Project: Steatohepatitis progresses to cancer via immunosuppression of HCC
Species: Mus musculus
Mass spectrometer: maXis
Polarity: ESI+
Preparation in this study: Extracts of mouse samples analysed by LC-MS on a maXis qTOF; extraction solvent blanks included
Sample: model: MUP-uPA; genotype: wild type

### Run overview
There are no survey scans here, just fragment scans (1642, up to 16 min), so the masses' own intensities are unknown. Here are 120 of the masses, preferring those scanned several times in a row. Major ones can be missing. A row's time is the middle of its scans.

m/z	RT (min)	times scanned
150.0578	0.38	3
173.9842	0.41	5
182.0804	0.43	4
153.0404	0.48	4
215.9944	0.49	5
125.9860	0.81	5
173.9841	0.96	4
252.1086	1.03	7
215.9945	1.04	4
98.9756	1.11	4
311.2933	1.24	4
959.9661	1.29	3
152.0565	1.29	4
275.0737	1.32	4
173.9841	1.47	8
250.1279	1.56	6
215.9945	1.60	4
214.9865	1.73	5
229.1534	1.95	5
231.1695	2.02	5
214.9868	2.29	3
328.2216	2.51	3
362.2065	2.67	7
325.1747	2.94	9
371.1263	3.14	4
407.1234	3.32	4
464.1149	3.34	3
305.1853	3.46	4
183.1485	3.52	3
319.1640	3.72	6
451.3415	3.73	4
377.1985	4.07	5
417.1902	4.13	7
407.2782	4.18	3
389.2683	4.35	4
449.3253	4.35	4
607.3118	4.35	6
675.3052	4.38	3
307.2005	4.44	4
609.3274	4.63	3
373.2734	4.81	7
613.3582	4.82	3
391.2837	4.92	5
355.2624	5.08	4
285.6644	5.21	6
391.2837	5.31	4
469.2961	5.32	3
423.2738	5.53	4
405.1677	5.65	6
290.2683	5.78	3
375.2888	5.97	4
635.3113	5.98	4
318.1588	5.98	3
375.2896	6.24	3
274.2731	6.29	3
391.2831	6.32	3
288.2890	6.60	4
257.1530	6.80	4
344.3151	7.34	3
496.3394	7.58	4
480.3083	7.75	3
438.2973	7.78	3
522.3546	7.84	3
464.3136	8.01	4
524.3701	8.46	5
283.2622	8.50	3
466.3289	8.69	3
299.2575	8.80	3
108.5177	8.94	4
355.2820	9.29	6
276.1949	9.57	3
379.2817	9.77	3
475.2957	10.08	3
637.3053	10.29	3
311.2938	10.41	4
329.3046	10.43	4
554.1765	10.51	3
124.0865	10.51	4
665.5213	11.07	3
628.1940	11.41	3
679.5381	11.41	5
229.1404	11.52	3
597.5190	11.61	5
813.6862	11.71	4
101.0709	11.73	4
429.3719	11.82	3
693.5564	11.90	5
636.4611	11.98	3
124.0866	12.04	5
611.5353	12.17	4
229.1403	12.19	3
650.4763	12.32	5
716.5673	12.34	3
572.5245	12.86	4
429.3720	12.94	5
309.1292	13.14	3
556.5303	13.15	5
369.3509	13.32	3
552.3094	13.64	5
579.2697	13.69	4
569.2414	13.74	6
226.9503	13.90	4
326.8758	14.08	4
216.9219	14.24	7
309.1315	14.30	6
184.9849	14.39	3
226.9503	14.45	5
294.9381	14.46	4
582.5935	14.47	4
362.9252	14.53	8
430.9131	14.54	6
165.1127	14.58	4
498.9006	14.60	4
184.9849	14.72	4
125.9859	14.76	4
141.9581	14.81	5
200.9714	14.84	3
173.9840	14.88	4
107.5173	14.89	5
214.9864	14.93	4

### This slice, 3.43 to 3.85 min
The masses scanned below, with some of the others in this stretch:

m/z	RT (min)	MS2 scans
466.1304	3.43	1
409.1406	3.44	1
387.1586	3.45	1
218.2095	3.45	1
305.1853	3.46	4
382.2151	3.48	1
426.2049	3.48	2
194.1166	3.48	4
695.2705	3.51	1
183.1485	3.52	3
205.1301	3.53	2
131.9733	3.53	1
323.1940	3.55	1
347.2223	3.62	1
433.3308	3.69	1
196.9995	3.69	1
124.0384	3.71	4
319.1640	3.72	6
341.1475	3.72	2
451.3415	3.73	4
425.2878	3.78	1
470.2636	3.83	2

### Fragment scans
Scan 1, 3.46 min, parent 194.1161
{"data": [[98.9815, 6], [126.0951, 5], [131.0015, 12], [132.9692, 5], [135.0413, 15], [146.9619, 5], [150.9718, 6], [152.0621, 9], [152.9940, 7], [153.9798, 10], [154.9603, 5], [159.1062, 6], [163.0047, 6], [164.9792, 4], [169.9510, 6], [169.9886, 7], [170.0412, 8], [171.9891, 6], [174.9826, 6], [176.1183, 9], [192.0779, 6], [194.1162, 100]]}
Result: Ion formula probably C11H16NO2+. This scan alone may not settle the call.

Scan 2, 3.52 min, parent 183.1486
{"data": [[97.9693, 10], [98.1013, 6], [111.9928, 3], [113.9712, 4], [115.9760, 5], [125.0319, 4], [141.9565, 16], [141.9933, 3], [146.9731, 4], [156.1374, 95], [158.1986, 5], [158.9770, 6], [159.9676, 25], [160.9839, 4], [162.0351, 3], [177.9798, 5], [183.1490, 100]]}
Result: Ion C10H19N2O+, likely [M+H]+ of C10H18N2O; structure open. Confidence 0.88.
Peak assignments:
183.1490 = precursor
156.1374 = C9H18NO+

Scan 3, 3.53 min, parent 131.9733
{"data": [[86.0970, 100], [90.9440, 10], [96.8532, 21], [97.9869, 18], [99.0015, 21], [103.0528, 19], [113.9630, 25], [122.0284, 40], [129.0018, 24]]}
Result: Reads as inorganic or metal-containing ion. This scan alone may not settle the call. Confidence 0.74.

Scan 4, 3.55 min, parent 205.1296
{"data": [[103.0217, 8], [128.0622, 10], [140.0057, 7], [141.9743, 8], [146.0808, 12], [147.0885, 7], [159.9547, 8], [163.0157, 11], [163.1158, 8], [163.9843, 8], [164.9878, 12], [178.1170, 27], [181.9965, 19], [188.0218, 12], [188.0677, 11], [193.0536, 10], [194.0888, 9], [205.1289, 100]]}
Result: Appears at about the same time as scan 2, and together they fit one molecule, C10H18N2O, as [M+H]+ there and [M+Na]+ here. That would make the ion C10H18N2NaO+.

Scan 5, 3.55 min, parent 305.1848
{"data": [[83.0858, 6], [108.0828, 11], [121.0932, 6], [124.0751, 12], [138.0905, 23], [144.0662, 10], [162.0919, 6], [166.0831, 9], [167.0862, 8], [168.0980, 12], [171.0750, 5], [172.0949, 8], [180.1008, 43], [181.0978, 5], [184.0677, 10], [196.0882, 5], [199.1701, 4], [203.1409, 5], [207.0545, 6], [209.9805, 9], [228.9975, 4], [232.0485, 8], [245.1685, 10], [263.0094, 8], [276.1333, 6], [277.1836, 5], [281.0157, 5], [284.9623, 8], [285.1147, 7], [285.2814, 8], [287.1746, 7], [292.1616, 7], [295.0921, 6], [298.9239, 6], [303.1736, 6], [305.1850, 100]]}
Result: Ion formula probably C17H25N2O3+. This scan alone may not settle the call.

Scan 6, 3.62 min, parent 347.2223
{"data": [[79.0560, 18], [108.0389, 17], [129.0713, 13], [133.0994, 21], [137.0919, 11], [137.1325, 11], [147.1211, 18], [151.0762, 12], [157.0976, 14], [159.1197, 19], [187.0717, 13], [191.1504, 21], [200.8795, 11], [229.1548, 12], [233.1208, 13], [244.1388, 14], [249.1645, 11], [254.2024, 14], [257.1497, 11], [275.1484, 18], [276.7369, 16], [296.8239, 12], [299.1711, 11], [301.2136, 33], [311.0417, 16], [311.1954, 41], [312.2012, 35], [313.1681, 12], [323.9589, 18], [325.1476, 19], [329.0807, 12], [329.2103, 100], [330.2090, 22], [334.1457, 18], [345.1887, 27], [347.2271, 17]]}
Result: Composition C21H31O4+; not identified further. Some main peaks are unassigned, so the spectrum may be mixed.

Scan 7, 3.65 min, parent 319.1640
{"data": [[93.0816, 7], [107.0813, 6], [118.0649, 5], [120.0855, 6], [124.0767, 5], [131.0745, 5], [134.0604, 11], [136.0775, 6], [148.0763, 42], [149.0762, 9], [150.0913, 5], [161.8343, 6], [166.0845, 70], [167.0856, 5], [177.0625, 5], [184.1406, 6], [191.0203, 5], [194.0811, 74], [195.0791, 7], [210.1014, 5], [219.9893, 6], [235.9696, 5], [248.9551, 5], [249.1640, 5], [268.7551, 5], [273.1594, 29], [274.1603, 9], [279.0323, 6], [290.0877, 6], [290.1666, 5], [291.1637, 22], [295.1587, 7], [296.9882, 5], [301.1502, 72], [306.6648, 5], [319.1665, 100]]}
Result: Ion C17H23N2O4+, likely [M+H]+ of C17H22N2O4; structure open. This scan alone may not settle the call. Confidence 0.77.
Peak assignments:
319.1665 = precursor
273.1594 = C16H21N2O2+
195.0791 = C14H11O+
194.0811 = C10H12NO3+
166.0845 = C9H12NO2+
150.0913 = C9H12NO+
148.0763 = C9H10NO+
134.0604 = C8H8NO+
124.0767 = C7H10NO+
118.0649 = C8H8N+
107.0813 = C3H11N2O2+
Candidates for C17H22N2O4 [M+H]+, with the chance of each:
CCc1c(Cc2[nH]c(C(=O)O)c(C)c2CC)[nH]c(C(=O)O)c1C (0.17)
other (0.83)

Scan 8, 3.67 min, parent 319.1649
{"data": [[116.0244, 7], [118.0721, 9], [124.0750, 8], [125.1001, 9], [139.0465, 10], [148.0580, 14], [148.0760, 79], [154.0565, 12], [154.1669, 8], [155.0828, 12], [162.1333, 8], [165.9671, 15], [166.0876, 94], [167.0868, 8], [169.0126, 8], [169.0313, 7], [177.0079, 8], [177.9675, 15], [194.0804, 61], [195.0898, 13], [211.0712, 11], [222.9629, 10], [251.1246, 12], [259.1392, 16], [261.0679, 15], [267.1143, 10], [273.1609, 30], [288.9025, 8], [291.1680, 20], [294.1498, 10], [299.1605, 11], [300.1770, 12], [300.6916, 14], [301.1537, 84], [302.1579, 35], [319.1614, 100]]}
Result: Ion C17H23N2O4+, likely [M+H]+ of C17H22N2O4; structure open. Confidence 0.89.
Peak assignments:
319.1614 = precursor
301.1537 = C17H21N2O3+
291.1680 = C16H23N2O3+
273.1609 = C16H21N2O2+
267.1143 = C16H15N2O2+
211.0712 = C9H11N2O4+
194.0804 = C10H12NO3+
167.0868 = C13H11+
166.0876 = C9H12NO2+
155.0828 = C7H11N2O2+
148.0760 = C9H10NO+
124.0750 = C7H10NO+

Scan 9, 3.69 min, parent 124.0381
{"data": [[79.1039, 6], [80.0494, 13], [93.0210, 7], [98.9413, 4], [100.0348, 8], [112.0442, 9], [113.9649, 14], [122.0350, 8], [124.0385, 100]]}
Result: Composition C6H6NO2+; not identified further. This scan alone may not settle the call.

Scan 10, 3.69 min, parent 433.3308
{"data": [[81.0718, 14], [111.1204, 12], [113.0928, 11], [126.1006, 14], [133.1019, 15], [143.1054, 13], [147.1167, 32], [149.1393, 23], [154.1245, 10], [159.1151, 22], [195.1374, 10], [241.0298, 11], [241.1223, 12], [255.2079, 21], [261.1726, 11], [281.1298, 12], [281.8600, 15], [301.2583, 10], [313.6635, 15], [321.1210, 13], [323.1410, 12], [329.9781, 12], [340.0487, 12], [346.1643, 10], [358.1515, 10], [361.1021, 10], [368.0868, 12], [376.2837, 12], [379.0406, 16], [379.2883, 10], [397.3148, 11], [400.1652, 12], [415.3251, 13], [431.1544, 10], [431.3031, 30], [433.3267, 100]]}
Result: Ion formula probably C27H45O4+. Some main peaks are unassigned, so the spectrum may be mixed.

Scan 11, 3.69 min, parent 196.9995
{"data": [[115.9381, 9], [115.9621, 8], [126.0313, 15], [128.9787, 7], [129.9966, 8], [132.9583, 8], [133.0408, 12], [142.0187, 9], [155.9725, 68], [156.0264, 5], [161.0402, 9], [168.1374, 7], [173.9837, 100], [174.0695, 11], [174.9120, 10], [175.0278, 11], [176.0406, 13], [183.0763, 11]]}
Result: Reads as inorganic or metal-containing ion. This scan alone may not settle the call. Confidence 0.74.

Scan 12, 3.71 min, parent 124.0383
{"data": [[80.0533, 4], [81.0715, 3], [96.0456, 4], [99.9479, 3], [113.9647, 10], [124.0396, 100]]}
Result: Ion formula probably C6H6NO2+.

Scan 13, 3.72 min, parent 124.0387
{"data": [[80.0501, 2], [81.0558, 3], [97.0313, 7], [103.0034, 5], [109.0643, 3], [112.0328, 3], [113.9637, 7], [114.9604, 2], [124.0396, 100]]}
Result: Composition C6H6NO2+; not identified further. This scan alone may not settle the call.

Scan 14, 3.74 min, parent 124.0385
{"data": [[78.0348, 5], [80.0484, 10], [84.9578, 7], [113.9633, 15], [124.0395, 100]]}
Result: Composition C6H6NO2+; not identified further. This scan alone may not settle the call.

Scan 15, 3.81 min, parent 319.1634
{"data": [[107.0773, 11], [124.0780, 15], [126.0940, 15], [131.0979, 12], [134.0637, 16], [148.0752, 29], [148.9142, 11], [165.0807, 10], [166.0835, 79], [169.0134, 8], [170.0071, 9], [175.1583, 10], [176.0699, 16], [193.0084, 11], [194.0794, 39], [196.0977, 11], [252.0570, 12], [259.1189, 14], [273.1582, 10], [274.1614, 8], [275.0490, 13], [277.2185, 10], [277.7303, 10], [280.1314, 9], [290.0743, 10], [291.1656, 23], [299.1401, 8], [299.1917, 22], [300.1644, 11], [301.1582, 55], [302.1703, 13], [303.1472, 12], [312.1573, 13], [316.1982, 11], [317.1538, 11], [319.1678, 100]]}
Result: Ion formula probably C17H23N2O4+. This scan alone may not settle the call. Some main peaks are unassigned, so the spectrum may be mixed.

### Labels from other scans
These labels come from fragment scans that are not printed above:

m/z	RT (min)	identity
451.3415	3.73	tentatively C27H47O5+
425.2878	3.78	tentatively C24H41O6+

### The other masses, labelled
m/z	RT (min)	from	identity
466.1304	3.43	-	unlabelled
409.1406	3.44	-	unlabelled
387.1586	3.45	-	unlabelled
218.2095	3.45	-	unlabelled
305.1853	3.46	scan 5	tentatively C17H25N2O3+
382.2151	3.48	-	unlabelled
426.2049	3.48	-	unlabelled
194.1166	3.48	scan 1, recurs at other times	tentatively C11H16NO2+ (perhaps background, or a peak's tail)
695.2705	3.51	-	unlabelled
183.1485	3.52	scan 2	probably C10H18N2O [M+H]+
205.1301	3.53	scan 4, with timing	probably [M+Na]+ of the molecule that gives 183.1485 (C10H18N2O)
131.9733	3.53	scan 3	probably an inorganic or metal-containing ion
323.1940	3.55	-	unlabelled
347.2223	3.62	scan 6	probably C21H31O4+ (the spectrum may be mixed)
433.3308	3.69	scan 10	tentatively C27H45O4+ (the spectrum may be mixed)
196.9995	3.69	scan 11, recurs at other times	probably an inorganic or metal-containing ion (perhaps background, or a peak's tail)
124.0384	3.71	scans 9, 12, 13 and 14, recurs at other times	probably C6H6NO2+ (perhaps background, or a peak's tail)
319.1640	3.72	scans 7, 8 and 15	probably C17H22N2O4 [M+H]+
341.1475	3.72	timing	probably [M+Na]+ of the molecule that gives 319.1640 (C17H22N2O4)
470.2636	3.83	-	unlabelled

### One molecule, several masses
- At 3.52 min, 2 masses probably come from one molecule, C10H18N2O: 183.1485 [M+H]+ and 205.1301 [M+Na]+.
- At 3.72 min, 2 masses probably come from one molecule, C17H22N2O4: 319.1640 [M+H]+ and 341.1475 [M+Na]+.